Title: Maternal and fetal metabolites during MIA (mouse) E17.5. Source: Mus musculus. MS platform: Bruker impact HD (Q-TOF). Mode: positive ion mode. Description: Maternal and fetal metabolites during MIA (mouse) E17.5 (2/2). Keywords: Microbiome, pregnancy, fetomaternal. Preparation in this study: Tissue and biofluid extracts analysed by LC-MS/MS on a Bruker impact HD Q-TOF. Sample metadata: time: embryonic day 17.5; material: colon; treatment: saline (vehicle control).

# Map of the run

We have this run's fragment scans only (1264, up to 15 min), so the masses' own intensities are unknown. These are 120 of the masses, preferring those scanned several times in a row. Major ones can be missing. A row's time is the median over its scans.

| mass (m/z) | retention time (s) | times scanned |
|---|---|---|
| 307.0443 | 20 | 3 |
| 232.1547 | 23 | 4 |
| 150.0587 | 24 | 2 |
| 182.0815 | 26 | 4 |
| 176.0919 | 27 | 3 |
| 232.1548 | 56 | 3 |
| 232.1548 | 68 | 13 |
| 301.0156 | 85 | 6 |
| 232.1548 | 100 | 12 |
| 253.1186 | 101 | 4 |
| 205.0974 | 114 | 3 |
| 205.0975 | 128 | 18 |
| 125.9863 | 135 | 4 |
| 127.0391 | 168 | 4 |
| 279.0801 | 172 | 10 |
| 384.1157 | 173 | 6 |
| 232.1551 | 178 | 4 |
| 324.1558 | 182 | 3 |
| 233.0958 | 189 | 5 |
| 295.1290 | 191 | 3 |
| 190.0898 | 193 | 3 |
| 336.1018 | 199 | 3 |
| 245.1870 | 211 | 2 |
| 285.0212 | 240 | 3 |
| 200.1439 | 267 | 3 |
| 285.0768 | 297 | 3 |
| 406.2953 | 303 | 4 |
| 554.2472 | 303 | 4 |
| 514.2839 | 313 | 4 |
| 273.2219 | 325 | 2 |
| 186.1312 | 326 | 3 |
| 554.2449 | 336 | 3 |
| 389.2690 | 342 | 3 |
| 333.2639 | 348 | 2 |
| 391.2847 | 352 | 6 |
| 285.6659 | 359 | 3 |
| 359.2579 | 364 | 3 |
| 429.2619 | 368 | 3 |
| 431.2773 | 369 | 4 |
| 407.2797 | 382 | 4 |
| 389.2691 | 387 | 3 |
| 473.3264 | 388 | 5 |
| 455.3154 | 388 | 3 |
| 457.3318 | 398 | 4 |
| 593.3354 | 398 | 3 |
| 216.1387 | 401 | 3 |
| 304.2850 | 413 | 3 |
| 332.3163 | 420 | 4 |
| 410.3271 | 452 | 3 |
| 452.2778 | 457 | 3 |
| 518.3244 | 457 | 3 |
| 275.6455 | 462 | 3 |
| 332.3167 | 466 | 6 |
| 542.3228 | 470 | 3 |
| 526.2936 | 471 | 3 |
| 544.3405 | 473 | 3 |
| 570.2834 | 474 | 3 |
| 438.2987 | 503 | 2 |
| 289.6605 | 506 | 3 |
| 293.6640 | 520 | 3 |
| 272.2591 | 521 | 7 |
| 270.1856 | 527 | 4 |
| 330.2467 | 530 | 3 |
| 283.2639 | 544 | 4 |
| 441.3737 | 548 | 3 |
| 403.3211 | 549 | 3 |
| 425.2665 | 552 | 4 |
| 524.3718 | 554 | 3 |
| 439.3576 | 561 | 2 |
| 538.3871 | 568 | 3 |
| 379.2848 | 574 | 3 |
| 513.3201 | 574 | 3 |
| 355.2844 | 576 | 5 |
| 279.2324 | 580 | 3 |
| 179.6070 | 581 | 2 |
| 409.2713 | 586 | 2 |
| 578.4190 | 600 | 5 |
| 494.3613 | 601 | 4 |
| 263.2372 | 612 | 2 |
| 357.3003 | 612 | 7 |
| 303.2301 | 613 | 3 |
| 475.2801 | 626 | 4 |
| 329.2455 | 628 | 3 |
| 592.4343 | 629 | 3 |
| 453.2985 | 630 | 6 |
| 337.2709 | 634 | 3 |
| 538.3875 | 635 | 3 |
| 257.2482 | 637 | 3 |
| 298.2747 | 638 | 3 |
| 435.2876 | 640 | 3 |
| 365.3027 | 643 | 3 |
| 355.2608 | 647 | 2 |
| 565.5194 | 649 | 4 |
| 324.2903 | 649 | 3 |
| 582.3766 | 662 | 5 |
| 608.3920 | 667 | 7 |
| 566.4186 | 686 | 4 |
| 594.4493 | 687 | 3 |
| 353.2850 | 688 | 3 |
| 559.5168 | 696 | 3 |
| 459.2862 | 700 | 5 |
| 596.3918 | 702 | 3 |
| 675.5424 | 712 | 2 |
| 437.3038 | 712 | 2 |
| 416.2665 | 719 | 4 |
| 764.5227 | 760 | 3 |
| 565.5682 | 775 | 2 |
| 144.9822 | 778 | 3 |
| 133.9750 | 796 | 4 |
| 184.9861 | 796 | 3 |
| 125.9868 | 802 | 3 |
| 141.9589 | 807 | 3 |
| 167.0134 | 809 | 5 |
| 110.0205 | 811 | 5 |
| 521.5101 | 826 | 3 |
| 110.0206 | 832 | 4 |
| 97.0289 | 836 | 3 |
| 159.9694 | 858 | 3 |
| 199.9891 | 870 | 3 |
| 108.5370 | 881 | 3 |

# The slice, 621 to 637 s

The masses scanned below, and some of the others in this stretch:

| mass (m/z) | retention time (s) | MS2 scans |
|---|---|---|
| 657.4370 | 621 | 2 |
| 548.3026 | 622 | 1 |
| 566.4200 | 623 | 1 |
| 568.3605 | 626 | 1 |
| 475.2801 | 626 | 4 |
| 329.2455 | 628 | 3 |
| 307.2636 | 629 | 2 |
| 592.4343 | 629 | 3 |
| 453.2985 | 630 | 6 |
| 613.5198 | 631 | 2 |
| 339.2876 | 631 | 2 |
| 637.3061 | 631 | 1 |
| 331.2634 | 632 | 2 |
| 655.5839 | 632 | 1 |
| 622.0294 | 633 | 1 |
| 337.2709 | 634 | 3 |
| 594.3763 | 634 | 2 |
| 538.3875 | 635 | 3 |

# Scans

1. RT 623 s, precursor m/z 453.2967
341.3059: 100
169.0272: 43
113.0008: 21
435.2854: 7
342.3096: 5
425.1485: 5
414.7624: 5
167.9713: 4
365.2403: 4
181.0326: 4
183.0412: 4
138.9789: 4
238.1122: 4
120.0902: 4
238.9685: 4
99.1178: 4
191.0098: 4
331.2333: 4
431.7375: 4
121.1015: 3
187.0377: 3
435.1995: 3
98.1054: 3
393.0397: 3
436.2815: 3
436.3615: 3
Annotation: Tentatively CCCCCCCCCCCCCCCCCC(=O)OCC(O)COP(=O)(O)OC or a related isomer (C22H45O7P, [M+H]+). (p = 0.52). Likely class: Glycerophospholipids.
Peak formulas, by exact mass: 113.0008 CH6O4P+; 169.0272 C4H10O5P+; 341.3059 C21H41O3+
Ranked candidates for C22H45O7P [M+H]+: CCCCCCCCCCCCCCCCCC(=O)OCC(O)COP(=O)(O)OC: 36%; CCCCCCCCCCCCCCCCCC(=O)OC(CO)COP(=O)(O)OC (in silico): 3%; something else: 61%

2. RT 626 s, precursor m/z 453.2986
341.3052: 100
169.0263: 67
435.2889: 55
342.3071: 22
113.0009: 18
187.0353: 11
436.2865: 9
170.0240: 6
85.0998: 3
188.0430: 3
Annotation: Tentatively CCCCCCCCCCCCCCCCCC(=O)OCC(O)COP(=O)(O)OC or a related isomer (C22H45O7P, [M+H]+). (p = 0.52). Likely class: Glycerophospholipids.
Peak formulas, by exact mass: 113.0009 CH6O4P+; 169.0263 C4H10O5P+; 341.3052 C21H41O3+; 435.2889 C22H44O6P+ (H2O lost)
Ranked candidates for C22H45O7P [M+H]+: CCCCCCCCCCCCCCCCCC(=O)OCC(O)COP(=O)(O)OC: 37%; CCCCCCCCCCCCCCCCCC(=O)OC(CO)COP(=O)(O)OC (in silico): 3%; something else: 60%

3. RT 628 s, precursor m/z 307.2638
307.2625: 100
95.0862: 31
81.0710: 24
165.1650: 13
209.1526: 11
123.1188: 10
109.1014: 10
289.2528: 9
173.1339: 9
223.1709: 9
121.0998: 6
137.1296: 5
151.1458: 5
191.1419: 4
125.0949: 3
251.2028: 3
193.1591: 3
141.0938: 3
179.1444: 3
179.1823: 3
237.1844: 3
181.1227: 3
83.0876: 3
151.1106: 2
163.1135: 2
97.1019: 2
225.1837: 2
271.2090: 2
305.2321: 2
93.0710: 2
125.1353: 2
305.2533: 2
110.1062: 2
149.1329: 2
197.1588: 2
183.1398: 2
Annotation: Probably FA 20:3, C20H34O2, as [M+H]+. (p = 0.79).
Peak formulas, by exact mass: 81.0710 C6H9+; 93.0710 C7H9+; 95.0862 C7H11+; 97.1019 C7H13+; 109.1014 C8H13+; 149.1329 C11H17+; 165.1650 C12H21+; 179.1444 C12H19O+; 181.1227 C11H17O2+; 193.1591 C13H21O+; 289.2528 C20H33O+ (H2O lost); 307.2625 precursor

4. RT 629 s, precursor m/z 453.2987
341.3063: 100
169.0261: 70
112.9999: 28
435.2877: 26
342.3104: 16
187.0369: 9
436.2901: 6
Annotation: Tentatively CCCCCCCCCCCCCCCCCC(=O)OCC(O)COP(=O)(O)OC or a related isomer (C22H45O7P, [M+H]+). (p = 0.53). Likely class: Glycerophospholipids.
Peak formulas, by exact mass: 112.9999 CH6O4P+; 169.0261 C4H10O5P+; 187.0369 C4H12O6P+; 341.3063 C21H41O3+; 435.2877 C22H44O6P+ (H2O lost)
Ranked candidates for C22H45O7P [M+H]+: CCCCCCCCCCCCCCCCCC(=O)OCC(O)COP(=O)(O)OC: 38%; CCCCCCCCCCCCCCCCCC(=O)OC(CO)COP(=O)(O)OC (in silico): 3%; something else: 59%

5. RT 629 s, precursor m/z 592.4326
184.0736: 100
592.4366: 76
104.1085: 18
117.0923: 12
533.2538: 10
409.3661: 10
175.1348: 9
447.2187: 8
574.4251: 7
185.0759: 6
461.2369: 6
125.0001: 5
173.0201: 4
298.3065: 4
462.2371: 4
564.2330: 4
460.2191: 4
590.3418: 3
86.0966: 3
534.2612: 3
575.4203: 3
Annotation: Fragments are those of a lysophosphatidylcholine. Mass fits LPC 23:1, C31H62NO7P, as [M+H]+.
Peak formulas, by exact mass: 117.0923 C6H13O2+; 125.0001 C2H6O4P+; 184.0736 C5H15NO4P+; 574.4251 C31H61NO6P+ (H2O lost); 592.4366 precursor

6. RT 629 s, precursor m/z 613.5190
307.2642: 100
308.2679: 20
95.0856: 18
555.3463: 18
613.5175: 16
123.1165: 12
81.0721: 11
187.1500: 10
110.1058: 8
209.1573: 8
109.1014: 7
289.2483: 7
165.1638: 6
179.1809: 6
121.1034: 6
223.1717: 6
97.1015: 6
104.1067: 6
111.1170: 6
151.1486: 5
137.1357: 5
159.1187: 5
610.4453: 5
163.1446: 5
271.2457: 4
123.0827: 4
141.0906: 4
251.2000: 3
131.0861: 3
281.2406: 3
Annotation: Elutes with scan 3, and together they fit one molecule, C20H34O2, as [M+H]+ there and [2M+H]+ here. So this ion is probably C40H69O4+.
Peak formulas, by exact mass: 95.0856 C7H11+; 97.1015 C7H13+; 109.1014 C8H13+; 111.1170 C8H15+; 123.1165 C9H15+; 151.1486 C11H19+; 165.1638 C12H21+; 179.1809 C13H23+; 307.2642 C20H35O2+; 613.5175 precursor

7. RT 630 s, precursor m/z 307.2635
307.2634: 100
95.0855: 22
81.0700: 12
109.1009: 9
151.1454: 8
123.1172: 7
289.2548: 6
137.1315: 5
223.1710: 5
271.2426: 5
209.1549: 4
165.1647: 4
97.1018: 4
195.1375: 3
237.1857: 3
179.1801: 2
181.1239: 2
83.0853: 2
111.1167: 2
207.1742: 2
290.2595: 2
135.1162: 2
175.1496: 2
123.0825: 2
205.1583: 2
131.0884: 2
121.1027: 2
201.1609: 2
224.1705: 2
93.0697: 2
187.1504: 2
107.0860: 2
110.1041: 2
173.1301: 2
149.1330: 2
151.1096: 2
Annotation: The ion is C20H35O2+. (p = 1.00).
Peak formulas, by exact mass: 81.0700 C6H9+; 83.0853 C6H11+; 93.0697 C7H9+; 95.0855 C7H11+; 97.1018 C7H13+; 107.0860 C8H11+; 109.1009 C8H13+; 111.1167 C8H15+; 123.1172 C9H15+; 149.1330 C11H17+; 165.1647 C12H21+; 175.1496 C13H19+; 179.1801 C13H23+; 195.1375 C12H19O2+; 205.1583 C14H21O+; 207.1742 C14H23O+; 209.1549 C13H21O2+ (C7H14 lost); 237.1857 C15H25O2+ (C5H10 lost); 271.2426 C20H31+ (2 H2O lost); 307.2634 precursor

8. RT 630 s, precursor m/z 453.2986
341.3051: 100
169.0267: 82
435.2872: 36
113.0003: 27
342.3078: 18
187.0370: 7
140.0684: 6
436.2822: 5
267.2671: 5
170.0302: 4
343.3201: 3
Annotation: Tentatively CCCCCCCCCCCCCCCCCC(=O)OCC(O)COP(=O)(O)OC or a related isomer (C22H45O7P, [M+H]+). (p = 0.53).
Peak formulas, by exact mass: 113.0003 CH6O4P+; 169.0267 C4H10O5P+; 187.0370 C4H12O6P+; 341.3051 C21H41O3+; 435.2872 C22H44O6P+ (H2O lost)
Ranked candidates for C22H45O7P [M+H]+: CCCCCCCCCCCCCCCCCC(=O)OCC(O)COP(=O)(O)OC: 38%; CCCCCCCCCCCCCCCCCC(=O)OC(CO)COP(=O)(O)OC (in silico): 3%; something else: 59%

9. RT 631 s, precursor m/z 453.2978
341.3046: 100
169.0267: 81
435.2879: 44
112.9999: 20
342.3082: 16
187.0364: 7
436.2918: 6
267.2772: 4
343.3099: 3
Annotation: The ion is C22H46O7P+. (p = 1.00). Likely class: Glycerophospholipids.
Peak formulas, by exact mass: 112.9999 CH6O4P+; 169.0267 C4H10O5P+; 187.0364 C4H12O6P+; 435.2879 C22H44O6P+ (H2O lost)

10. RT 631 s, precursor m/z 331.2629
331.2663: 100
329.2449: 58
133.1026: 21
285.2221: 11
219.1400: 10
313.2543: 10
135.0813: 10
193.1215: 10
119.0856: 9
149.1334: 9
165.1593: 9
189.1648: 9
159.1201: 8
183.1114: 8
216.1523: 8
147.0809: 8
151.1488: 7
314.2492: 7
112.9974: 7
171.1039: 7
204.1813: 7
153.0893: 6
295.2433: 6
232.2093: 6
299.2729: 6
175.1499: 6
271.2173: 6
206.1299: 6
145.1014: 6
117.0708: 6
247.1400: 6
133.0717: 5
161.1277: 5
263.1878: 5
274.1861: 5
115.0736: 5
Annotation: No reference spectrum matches. No formula scored well. Losses from the precursor: 2 H2O to 295.2433, C2H6O to 285.2221. By mass alone: 151.1488 C11H19+, 149.1334 C11H17+, 145.1014 C11H13+, 135.0813 C9H11O+, 119.0856 C9H11+.

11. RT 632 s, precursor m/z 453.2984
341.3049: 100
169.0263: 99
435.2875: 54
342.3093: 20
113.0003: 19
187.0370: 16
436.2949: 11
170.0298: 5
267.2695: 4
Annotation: Tentatively CCCCCCCCCCCCCCCCCC(=O)OCC(O)COP(=O)(O)OC or a related isomer (C22H45O7P, [M+H]+). (p = 0.53). Likely class: Glycerophospholipids.
Peak formulas, by exact mass: 113.0003 CH6O4P+; 169.0263 C4H10O5P+; 187.0370 C4H12O6P+; 341.3049 C21H41O3+; 435.2875 C22H44O6P+ (H2O lost)
Ranked candidates for C22H45O7P [M+H]+: CCCCCCCCCCCCCCCCCC(=O)OCC(O)COP(=O)(O)OC: 38%; CCCCCCCCCCCCCCCCCC(=O)OC(CO)COP(=O)(O)OC (in silico): 3%; something else: 59%

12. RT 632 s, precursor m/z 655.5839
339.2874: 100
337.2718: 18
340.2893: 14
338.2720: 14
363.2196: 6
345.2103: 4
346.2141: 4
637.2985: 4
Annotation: The ion is C38H80NaO6+. (p = 0.91).
Peak formulas, by exact mass: 339.2874 C19H40NaO3+

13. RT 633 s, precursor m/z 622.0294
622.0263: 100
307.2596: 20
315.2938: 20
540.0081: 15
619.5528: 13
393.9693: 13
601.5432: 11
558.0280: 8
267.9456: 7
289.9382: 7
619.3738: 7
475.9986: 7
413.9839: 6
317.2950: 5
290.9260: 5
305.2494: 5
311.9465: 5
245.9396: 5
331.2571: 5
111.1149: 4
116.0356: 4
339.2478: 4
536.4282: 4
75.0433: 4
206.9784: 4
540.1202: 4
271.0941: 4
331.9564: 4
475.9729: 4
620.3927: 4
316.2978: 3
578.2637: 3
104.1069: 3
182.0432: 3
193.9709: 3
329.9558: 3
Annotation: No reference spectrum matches. No formula scored well. Losses from the precursor: C6H10O4 to 475.9729. By mass alone: 104.1069 C5H14NO+. Commonly read as 104.1069 (choline), though other structures fit.

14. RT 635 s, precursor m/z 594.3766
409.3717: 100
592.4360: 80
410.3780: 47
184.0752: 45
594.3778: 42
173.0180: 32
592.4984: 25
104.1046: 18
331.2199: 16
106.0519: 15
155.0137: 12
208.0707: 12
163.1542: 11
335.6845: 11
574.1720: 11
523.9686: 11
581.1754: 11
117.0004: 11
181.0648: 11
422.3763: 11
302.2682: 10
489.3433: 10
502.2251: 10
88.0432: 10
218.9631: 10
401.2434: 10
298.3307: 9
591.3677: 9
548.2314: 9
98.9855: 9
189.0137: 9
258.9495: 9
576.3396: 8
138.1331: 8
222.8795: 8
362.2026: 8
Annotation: Best ion formula, uncertain: C29H57NO9P+.

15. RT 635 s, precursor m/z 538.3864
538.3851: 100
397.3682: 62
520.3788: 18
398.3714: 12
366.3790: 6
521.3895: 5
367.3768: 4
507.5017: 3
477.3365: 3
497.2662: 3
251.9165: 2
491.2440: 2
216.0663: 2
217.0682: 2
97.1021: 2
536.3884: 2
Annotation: LPE 22:0, C27H56NO7P, [M+H]+; lysophosphatidylethanolamine by its class-specific fragments.
Peak formulas, by exact mass: 397.3682 C25H49O3+; 477.3365 C25H50O6P+ (C2H7NO lost); 520.3788 C27H55NO6P+ (H2O lost); 538.3851 precursor

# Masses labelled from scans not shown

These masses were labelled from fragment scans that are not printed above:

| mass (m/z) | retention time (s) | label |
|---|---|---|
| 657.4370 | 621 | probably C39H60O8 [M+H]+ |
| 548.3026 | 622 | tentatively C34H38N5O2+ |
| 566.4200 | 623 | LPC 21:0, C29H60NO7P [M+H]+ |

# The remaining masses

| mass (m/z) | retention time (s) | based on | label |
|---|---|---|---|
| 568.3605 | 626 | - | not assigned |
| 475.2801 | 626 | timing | probably [M+Na]+ of the molecule that gives 453.2985 (tentatively CCCCCCCCCCCCCCCCCC(=O)OCC(O)COP(=O)(O)OC or an isomer) |
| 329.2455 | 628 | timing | probably [M+Na]+ of the molecule that gives 307.2636 (likely FA 20:3) |
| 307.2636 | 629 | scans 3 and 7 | likely FA 20:3, C20H34O2 [M+H]+ |
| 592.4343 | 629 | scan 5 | LPC 23:1, C31H62NO7P [M+H]+ |
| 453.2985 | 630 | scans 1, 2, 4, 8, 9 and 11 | tentatively CCCCCCCCCCCCCCCCCC(=O)OCC(O)COP(=O)(O)OC or an isomer, C22H45O7P [M+H]+ |
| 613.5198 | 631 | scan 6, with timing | probably [2M+H]+ of the molecule that gives 307.2636 (likely FA 20:3) |
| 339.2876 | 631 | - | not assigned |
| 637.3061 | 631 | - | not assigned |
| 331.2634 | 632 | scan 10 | not assigned |
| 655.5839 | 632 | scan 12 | C38H80NaO6+ |
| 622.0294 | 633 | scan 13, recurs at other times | not assigned (perhaps background, or a peak's tail) |
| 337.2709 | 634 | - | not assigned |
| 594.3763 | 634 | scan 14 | tentatively C29H57NO9P+ |
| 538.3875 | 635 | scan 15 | LPE 22:0, C27H56NO7P [M+H]+ |

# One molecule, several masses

- At 629 s, 3 masses probably come from one molecule, likely FA 20:3 (C20H34O2): 307.2636 [M+H]+, 329.2455 [M+Na]+ and 613.5198 [2M+H]+.
- At 630 s, 2 masses probably come from one molecule, tentatively CCCCCCCCCCCCCCCCCC(=O)OCC(O)COP(=O)(O)OC or an isomer (C22H45O7P): 453.2985 [M+H]+ and 475.2801 [M+Na]+.